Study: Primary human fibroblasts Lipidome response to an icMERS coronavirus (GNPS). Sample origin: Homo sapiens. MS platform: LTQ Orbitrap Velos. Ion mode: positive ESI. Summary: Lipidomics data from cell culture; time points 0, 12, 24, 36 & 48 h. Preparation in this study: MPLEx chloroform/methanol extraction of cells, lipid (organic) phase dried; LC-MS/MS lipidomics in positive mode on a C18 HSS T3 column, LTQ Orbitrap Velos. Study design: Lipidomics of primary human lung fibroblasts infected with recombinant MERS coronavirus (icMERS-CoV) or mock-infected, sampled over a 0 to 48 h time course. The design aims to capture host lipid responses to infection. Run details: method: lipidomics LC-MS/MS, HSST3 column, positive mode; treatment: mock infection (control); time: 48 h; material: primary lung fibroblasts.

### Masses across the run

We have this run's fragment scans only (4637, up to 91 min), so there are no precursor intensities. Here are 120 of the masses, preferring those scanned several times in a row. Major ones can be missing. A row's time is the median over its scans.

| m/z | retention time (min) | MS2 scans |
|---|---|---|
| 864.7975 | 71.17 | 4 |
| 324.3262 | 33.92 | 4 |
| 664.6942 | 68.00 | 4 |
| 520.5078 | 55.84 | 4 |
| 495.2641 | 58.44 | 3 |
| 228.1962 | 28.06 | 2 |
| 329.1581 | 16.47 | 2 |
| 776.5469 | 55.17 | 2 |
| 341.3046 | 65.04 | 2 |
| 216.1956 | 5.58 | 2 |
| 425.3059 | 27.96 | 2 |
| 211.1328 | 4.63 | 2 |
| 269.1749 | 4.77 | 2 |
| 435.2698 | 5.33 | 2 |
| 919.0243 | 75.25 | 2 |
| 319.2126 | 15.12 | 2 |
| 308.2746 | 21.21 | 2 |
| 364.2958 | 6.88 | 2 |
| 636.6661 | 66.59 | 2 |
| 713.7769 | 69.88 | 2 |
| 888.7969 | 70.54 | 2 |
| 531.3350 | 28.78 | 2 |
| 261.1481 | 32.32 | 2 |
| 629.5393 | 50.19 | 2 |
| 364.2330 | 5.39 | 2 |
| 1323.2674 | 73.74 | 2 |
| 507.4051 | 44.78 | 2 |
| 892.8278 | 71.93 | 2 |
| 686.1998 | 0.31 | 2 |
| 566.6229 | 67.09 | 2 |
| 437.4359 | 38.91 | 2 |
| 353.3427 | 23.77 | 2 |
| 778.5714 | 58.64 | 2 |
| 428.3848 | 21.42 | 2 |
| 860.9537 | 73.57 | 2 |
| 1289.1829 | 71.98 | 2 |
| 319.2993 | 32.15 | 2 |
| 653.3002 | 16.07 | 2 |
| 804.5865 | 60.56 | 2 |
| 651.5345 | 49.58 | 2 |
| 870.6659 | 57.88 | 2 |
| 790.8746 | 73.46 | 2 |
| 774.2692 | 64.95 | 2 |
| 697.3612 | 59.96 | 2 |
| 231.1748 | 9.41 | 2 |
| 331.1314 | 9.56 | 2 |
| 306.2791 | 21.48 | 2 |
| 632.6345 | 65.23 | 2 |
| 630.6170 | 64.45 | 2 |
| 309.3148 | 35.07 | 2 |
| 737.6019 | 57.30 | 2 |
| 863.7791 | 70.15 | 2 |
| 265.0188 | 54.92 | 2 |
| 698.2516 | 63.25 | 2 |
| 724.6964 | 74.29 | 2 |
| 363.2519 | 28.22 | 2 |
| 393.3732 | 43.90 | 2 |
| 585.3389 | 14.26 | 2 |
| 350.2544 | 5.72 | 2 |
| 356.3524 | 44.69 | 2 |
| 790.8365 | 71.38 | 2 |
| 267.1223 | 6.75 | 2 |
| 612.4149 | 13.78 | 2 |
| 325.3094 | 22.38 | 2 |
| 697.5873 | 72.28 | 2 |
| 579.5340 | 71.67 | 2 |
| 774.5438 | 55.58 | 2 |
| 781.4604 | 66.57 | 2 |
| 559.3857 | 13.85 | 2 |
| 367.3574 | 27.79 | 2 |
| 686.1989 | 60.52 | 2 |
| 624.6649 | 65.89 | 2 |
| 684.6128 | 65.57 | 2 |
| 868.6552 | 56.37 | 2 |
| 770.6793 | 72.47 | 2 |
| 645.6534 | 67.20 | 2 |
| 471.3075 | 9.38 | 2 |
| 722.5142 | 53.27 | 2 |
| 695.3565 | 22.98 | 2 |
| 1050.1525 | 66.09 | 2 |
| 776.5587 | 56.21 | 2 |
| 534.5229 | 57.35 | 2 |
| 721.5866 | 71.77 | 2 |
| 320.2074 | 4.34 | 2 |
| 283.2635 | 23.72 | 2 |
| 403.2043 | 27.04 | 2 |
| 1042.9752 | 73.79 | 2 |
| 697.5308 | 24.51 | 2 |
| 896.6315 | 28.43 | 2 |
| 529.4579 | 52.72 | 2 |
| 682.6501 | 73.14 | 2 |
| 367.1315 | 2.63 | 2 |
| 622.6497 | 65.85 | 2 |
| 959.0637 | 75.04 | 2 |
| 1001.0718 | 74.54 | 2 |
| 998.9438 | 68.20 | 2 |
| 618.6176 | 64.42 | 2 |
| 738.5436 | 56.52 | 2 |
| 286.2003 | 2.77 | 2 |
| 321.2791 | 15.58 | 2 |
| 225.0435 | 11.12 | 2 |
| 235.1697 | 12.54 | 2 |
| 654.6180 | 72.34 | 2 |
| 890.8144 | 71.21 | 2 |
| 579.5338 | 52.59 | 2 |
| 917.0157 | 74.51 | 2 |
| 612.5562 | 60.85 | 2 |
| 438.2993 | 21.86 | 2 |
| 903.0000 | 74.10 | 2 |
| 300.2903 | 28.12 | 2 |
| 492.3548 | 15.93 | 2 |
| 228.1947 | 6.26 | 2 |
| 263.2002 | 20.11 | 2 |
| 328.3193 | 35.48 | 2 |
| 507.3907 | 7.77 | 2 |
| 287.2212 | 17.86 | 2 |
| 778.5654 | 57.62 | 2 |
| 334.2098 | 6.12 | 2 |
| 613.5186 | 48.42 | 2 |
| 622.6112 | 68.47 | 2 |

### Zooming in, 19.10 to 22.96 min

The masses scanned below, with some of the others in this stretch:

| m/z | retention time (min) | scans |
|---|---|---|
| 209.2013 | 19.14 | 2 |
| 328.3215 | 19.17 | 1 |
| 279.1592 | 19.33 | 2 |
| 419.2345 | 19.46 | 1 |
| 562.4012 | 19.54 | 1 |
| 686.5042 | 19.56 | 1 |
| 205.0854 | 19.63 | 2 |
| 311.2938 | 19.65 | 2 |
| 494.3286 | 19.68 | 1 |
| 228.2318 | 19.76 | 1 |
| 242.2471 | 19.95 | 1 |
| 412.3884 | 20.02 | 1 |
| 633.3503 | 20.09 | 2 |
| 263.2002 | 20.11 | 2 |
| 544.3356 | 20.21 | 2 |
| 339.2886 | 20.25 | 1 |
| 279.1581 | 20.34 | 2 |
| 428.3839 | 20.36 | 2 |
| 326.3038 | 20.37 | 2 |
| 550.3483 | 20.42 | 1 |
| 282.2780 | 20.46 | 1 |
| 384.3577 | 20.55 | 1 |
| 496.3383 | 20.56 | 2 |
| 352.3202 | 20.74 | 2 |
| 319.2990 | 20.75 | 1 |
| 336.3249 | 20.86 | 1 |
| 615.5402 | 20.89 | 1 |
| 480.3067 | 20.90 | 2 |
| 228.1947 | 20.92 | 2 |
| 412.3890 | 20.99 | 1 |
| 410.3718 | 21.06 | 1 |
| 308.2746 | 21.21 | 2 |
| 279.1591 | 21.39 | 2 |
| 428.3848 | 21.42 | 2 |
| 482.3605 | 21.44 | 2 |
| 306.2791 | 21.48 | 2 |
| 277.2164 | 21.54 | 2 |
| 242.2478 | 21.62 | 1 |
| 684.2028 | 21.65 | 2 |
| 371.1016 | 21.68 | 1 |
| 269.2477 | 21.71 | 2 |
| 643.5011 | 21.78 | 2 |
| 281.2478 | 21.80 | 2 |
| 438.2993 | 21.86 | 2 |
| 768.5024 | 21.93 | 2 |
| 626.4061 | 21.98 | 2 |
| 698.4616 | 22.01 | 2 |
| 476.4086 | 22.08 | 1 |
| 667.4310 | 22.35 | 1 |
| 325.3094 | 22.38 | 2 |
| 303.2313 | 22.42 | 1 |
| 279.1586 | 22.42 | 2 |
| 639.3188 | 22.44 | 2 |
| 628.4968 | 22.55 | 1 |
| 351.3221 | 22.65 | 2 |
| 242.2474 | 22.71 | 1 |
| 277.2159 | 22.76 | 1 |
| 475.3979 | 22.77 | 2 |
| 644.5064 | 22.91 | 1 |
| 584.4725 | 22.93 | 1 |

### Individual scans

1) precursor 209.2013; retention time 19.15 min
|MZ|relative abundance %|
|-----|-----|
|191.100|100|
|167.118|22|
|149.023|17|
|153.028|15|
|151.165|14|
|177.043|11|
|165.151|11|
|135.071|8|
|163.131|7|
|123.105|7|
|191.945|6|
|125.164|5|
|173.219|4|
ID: The ion is C13H25N2+. This scan alone may not settle the call. Some main peaks are unassigned, so the spectrum may be mixed.

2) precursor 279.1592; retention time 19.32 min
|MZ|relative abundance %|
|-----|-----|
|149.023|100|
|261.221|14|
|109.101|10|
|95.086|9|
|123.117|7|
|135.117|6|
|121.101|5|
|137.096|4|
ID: Likely formula C16H22O4 ([M+H]+, ion C16H23O4+). Confidence 0.97. Likely class: Benzene and substituted derivatives.
Annotated peaks: m/z 95.086 C7H11+ | m/z 109.101 C8H13+ | m/z 121.101 C9H13+ | m/z 123.117 C9H15+ | m/z 135.117 C10H15+ | m/z 137.096 C9H13O+ | m/z 149.023 C8H5O3+
Candidates for C16H22O4 [M+H]+, with the chance of each: Dibutyl phthalate, CCCCOC(=O)c1ccccc1C(=O)OCCCC (20%) | Diisobutyl phthalate, CC(C)COC(=O)c1ccccc1C(=O)OCC(C)C (11%) | MEHP, CCCCC(CC)COC(=O)c1ccccc1C(=O)O (6%) | Octyl hydrogen phthalate, CCCCCCCCOC(=O)c1ccccc1C(=O)O (4%) | not listed (59%)

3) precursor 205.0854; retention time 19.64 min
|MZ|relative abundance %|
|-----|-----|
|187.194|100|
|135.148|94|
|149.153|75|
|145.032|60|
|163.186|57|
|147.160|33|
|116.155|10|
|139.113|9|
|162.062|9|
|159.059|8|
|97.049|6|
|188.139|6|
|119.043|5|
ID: The ion is C12H13O3+. This scan alone may not settle the call. Some main peaks are unassigned, so the spectrum may be mixed.

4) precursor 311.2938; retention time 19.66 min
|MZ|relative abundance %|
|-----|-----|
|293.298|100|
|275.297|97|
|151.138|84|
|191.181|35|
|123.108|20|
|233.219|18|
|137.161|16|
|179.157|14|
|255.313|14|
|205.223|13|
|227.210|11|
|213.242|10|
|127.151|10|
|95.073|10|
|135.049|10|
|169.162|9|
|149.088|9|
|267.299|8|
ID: The ion is C20H39O2+. This scan alone may not settle the call. Some main peaks are unassigned, so the spectrum may be mixed.

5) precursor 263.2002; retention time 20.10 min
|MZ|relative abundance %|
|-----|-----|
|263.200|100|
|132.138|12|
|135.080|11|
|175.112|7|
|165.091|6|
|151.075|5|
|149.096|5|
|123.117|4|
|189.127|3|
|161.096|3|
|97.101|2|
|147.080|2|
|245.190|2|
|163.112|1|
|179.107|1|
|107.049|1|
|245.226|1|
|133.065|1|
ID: Likely formula C17H26O2 ([M+H]+, ion C17H27O2+). Confidence 0.76.
Annotated peaks: m/z 97.101 C7H13+ | m/z 107.049 C7H7O+ | m/z 123.117 C9H15+ | m/z 133.065 C9H9O+ | m/z 135.080 C9H11O+ | m/z 147.080 C10H11O+ | m/z 149.096 C10H13O+ | m/z 151.075 C9H11O2+ | m/z 161.096 C11H13O+ | m/z 163.112 C11H15O+ | m/z 165.091 C10H13O2+ | m/z 175.112 C12H15O+ | m/z 179.107 C11H15O2+ | m/z 189.127 C13H17O+ | m/z 245.190 C17H25O+ | m/z 263.200 C17H27O2+ (precursor)

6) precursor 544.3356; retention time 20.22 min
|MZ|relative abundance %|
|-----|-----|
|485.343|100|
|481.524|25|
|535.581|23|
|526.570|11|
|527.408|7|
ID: The ion is C26H52NNaO7P+. This scan alone may not settle the call.

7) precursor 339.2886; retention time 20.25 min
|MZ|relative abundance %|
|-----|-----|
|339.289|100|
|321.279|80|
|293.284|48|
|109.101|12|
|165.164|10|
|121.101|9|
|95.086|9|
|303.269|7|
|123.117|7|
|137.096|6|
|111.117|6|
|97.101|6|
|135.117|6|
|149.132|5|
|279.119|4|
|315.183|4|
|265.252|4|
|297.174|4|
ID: Likely formula C21H38O3 ([M+H]+, ion C21H39O3+). Confidence 0.75.
Annotated peaks: m/z 95.086 C7H11+ | m/z 97.101 C7H13+ | m/z 109.101 C8H13+ | m/z 111.117 C8H15+ | m/z 121.101 C9H13+ | m/z 123.117 C9H15+ | m/z 135.117 C10H15+ | m/z 137.096 C9H13O+ | m/z 149.132 C11H17+ | m/z 165.164 C12H21+ | m/z 265.252 C18H33O+ | m/z 293.284 C20H37O+ | m/z 303.269 C21H35O+ | m/z 321.279 C21H37O2+ | m/z 339.289 C21H39O3+ (precursor)

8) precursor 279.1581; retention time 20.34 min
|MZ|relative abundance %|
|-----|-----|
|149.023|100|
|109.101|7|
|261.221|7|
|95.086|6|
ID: Likely formula C16H22O4 ([M+H]+, ion C16H23O4+). Confidence 0.89. Likely class: Benzene and substituted derivatives. This scan alone may not settle the call.
Annotated peaks: m/z 95.086 C7H11+ | m/z 109.101 C8H13+ | m/z 149.023 C8H5O3+
Candidates for C16H22O4 [M+H]+, with the chance of each: Dibutyl phthalate, CCCCOC(=O)c1ccccc1C(=O)OCCCC (18%) | Diisobutyl phthalate, CC(C)COC(=O)c1ccccc1C(=O)OCC(C)C (10%) | MEHP, CCCCC(CC)COC(=O)c1ccccc1C(=O)O (5%) | Octyl hydrogen phthalate, CCCCCCCCOC(=O)c1ccccc1C(=O)O (4%) | not listed (63%)

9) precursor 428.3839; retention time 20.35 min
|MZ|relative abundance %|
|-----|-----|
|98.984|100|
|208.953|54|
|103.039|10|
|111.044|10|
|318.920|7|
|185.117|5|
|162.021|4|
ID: Best ion formula, uncertain: C24H50N3O3+. This scan alone may not settle the call. Some main peaks are unassigned, so the spectrum may be mixed.

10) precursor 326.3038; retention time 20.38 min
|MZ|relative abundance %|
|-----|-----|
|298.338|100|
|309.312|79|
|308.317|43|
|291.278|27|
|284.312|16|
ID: Best ion formula, uncertain: C20H40NO2+. This scan alone may not settle the call. Some main peaks are unassigned, so the spectrum may be mixed.

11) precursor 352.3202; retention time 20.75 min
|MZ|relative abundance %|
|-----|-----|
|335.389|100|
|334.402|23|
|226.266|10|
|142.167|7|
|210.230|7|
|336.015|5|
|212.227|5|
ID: The ion is C22H42NO2+. This scan alone may not settle the call. Some main peaks are unassigned, so the spectrum may be mixed.

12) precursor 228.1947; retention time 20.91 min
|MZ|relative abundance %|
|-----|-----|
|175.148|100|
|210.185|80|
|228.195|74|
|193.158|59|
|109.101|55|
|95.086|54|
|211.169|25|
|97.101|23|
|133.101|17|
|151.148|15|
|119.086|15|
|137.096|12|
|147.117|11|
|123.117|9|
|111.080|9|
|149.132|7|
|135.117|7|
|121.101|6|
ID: The ion is C13H26NO2+. This scan alone may not settle the call. Confidence 0.96.
Annotated peaks: m/z 95.086 C7H11+ | m/z 97.101 C7H13+ | m/z 109.101 C8H13+ | m/z 111.080 C7H11O+ | m/z 119.086 C9H11+ | m/z 121.101 C9H13+ | m/z 123.117 C9H15+ | m/z 133.101 C10H13+ | m/z 135.117 C10H15+ | m/z 147.117 C11H15+ | m/z 149.132 C11H17+ | m/z 151.148 C11H19+ | m/z 175.148 C13H19+ | m/z 193.158 C13H21O+ | m/z 210.185 C13H24NO+ | m/z 211.169 C13H23O2+ | m/z 228.195 C13H26NO2+ (precursor)

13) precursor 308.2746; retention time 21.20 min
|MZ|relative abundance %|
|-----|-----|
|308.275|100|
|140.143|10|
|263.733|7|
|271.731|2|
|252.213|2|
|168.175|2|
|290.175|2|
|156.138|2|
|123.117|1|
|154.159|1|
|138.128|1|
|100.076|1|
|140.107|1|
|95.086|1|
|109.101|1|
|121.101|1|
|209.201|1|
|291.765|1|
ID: Losses from the precursor: C4H8 to 252.213. Formula: undetermined. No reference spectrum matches.

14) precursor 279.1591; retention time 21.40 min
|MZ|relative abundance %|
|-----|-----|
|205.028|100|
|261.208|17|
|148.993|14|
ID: The ion is C16H23O4+. This scan alone may not settle the call. Some main peaks are unassigned, so the spectrum may be mixed.

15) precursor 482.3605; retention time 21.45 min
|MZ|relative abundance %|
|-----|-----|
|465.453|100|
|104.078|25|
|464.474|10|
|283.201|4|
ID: The ion is C24H53NO6P+. This scan alone may not settle the call. Some main peaks are unassigned, so the spectrum may be mixed.

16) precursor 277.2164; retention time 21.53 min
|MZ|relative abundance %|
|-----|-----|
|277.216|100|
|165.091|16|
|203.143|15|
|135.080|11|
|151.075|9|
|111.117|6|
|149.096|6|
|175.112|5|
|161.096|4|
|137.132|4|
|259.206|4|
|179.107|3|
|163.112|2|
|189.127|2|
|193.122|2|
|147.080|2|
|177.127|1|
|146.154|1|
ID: Best ion formula, uncertain: C18H29O2+. Confidence 0.80.
Annotated peaks: m/z 111.117 C8H15+ | m/z 135.080 C9H11O+ | m/z 137.132 C10H17+ | m/z 147.080 C10H11O+ | m/z 149.096 C10H13O+ | m/z 151.075 C9H11O2+ | m/z 161.096 C11H13O+ | m/z 163.112 C11H15O+ | m/z 165.091 C10H13O2+ | m/z 175.112 C12H15O+ | m/z 177.127 C12H17O+ | m/z 179.107 C11H15O2+ | m/z 189.127 C13H17O+ | m/z 193.122 C12H17O2+ | m/z 203.143 C14H19O+ | m/z 259.206 C18H27O+ | m/z 277.216 C18H29O2+ (precursor)

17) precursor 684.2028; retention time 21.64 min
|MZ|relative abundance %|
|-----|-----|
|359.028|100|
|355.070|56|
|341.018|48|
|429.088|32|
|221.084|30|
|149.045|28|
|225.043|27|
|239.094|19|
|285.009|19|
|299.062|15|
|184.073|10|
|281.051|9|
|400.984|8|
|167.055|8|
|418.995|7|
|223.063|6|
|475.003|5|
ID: Likely siloxane background ion. Confidence 0.95.

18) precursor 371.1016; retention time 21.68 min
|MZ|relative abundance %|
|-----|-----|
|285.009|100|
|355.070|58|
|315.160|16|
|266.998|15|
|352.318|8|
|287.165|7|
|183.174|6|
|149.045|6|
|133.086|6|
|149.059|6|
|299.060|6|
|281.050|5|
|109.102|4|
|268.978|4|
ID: Likely siloxane background ion. Confidence 0.95.

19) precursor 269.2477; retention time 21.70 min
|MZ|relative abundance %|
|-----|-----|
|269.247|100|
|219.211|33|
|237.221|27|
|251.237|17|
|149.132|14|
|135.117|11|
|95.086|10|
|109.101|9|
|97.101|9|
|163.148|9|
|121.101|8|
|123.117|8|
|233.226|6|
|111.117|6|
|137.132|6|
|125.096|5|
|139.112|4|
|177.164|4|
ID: Likely formula C17H32O2 ([M+H]+, ion C17H33O2+). Confidence 0.71.
Annotated peaks: m/z 95.086 C7H11+ | m/z 97.101 C7H13+ | m/z 109.101 C8H13+ | m/z 111.117 C8H15+ | m/z 121.101 C9H13+ | m/z 123.117 C9H15+ | m/z 125.096 C8H13O+ | m/z 135.117 C10H15+ | m/z 137.132 C10H17+ | m/z 139.112 C9H15O+ | m/z 219.211 C16H27+ | m/z 233.226 C17H29+ | m/z 237.221 C16H29O+ | m/z 251.237 C17H31O+ | m/z 269.247 C17H33O2+ (precursor)

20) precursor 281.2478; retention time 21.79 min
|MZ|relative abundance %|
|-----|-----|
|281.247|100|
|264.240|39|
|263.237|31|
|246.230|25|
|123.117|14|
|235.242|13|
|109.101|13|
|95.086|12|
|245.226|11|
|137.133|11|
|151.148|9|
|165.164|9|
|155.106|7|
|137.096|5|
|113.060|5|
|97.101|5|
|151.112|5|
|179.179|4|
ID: The ion is C18H33O2+. Confidence 1.00.
Annotated peaks: m/z 95.086 C7H11+ | m/z 97.101 C7H13+ | m/z 109.101 C8H13+ | m/z 113.060 C6H9O2+ | m/z 123.117 C9H15+ | m/z 137.096 C9H13O+ | m/z 137.133 C10H17+ | m/z 151.112 C10H15O+ | m/z 151.148 C11H19+ | m/z 155.106 C9H15O2+ | m/z 165.164 C12H21+ | m/z 179.179 C13H23+ | m/z 235.242 C17H31+ | m/z 245.226 C18H29+ | m/z 263.237 C18H31O+ | m/z 281.247 C18H33O2+ (precursor)

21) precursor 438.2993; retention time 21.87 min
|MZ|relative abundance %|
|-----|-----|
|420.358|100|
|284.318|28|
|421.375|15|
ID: The ion is C21H45NO6P+. This scan alone may not settle the call. Some main peaks are unassigned, so the spectrum may be mixed.

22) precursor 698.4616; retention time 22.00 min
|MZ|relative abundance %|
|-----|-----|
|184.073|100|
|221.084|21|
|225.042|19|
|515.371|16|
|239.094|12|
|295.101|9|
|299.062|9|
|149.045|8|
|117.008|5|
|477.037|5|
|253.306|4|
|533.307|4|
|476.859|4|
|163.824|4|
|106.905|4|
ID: Formula candidates: C41H64NO8+, score 0.08. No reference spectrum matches.

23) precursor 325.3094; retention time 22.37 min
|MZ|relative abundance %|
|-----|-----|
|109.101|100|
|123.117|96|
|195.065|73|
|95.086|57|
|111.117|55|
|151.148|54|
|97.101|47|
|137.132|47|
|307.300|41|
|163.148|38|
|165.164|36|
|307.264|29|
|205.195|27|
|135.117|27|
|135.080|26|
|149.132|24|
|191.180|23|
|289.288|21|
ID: Likely formula C21H40O2 ([M+H]+, ion C21H41O2+). Confidence 0.88.
Annotated peaks: m/z 95.086 C7H11+ | m/z 97.101 C7H13+ | m/z 109.101 C8H13+ | m/z 111.117 C8H15+ | m/z 123.117 C9H15+ | m/z 135.117 C10H15+ | m/z 137.132 C10H17+ | m/z 149.132 C11H17+ | m/z 151.148 C11H19+ | m/z 163.148 C12H19+ | m/z 165.164 C12H21+ | m/z 289.288 C21H37+ | m/z 307.300 C21H39O+

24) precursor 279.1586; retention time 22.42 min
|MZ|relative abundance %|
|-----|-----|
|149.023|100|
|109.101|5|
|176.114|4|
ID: [M+H]+ of C16H22O4; a weak lead is Dibutyl phthalate, CCCCOC(=O)c1ccccc1C(=O)OCCCC or something close to it. Confidence 0.50. Likely class: Benzene and substituted derivatives.
Annotated peaks: m/z 109.101 C8H13+ | m/z 149.023 C8H5O3+

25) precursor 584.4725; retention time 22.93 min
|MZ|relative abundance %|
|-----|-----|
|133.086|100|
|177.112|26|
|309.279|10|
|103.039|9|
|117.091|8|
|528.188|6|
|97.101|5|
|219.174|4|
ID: [M+NH4]+ of C30H62O9; a weak lead is CCCCCCCCCCCCCCOCCOCCOCCOCCOCCOCCOCCOCCO or something close to it. Confidence 0.53. Likely class: Organooxygen compounds. This scan alone may not settle the call.
Annotated peaks: m/z 97.101 C7H13+ | m/z 103.039 C4H7O3+ | m/z 117.091 C6H13O2+ | m/z 133.086 C6H13O3+ | m/z 177.112 C8H17O4+ | m/z 219.174 C15H23O+ | m/z 309.279 C20H37O2+

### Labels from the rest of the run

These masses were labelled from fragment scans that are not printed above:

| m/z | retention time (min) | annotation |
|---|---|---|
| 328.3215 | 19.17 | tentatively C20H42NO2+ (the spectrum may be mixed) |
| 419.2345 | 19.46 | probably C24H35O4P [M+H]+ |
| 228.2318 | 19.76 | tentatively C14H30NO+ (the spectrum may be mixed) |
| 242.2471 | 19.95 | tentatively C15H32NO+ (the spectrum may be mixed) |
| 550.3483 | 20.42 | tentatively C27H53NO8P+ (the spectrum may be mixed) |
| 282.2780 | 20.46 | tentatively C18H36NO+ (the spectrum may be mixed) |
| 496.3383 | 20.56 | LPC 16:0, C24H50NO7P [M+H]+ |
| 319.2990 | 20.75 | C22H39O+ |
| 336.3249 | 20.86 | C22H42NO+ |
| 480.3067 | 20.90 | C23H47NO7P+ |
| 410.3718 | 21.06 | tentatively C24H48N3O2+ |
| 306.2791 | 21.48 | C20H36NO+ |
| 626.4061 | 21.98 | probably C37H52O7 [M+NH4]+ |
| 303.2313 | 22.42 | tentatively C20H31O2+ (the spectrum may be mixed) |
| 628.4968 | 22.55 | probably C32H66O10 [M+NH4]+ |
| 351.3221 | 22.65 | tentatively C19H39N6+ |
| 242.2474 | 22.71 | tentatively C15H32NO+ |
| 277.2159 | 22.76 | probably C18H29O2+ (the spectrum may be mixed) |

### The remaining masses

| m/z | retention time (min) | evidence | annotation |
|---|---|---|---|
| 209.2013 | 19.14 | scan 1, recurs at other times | probably C13H25N2+ (the spectrum may be mixed) (perhaps background, or a peak's tail) |
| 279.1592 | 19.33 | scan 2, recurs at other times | probably C16H22O4 [M+H]+ (perhaps background, or a peak's tail) |
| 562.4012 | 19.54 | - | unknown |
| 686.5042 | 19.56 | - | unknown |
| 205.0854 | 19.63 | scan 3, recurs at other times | probably C12H13O3+ (the spectrum may be mixed) (perhaps background, or a peak's tail) |
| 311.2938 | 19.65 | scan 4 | probably C20H39O2+ (the spectrum may be mixed) |
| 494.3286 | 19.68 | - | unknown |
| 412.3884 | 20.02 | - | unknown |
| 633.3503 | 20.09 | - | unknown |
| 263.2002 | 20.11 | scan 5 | probably C17H26O2 [M+H]+ |
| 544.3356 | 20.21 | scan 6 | probably C26H52NNaO7P+ |
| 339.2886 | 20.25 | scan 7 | probably C21H38O3 [M+H]+ |
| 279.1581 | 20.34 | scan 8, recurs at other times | probably C16H22O4 [M+H]+ (perhaps background, or a peak's tail) |
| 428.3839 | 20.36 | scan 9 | tentatively C24H50N3O3+ (the spectrum may be mixed) |
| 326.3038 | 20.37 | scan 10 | tentatively C20H40NO2+ (the spectrum may be mixed) |
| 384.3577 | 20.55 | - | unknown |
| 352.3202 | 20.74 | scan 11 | probably C22H42NO2+ (the spectrum may be mixed) |
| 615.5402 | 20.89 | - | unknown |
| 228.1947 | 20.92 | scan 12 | probably C13H26NO2+ |
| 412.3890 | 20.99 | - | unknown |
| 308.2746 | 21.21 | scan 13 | unknown |
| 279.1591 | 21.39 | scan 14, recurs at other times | probably C16H23O4+ (the spectrum may be mixed) (perhaps background, or a peak's tail) |
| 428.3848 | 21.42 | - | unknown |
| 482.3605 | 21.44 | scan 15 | probably C24H53NO6P+ (the spectrum may be mixed) |
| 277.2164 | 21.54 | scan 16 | tentatively C18H29O2+ |
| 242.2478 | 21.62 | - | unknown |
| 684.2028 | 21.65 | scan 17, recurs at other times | probably a siloxane background ion (perhaps background, or a peak's tail) |
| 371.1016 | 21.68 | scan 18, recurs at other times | probably a siloxane background ion (perhaps background, or a peak's tail) |
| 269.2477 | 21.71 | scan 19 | probably C17H32O2 [M+H]+ |
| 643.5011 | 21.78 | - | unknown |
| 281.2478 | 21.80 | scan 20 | C18H33O2+ |
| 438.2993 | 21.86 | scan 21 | probably C21H45NO6P+ (the spectrum may be mixed) |
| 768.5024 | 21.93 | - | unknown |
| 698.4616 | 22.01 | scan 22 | unknown |
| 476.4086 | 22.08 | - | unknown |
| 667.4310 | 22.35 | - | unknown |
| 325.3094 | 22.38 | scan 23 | probably C21H40O2 [M+H]+ |
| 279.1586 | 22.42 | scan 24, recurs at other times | tentatively Dibutyl phthalate or an isomer, C16H22O4 [M+H]+, usually a lab contaminant (perhaps background, or a peak's tail) |
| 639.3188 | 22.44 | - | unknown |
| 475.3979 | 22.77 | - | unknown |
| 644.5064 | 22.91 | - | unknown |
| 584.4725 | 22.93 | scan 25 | tentatively CCCCCCCCCCCCCCOCCOCCOCCOCCOCCOCCOCCOCCO or an isomer, C30H62O9 [M+NH4]+, usually a lab contaminant |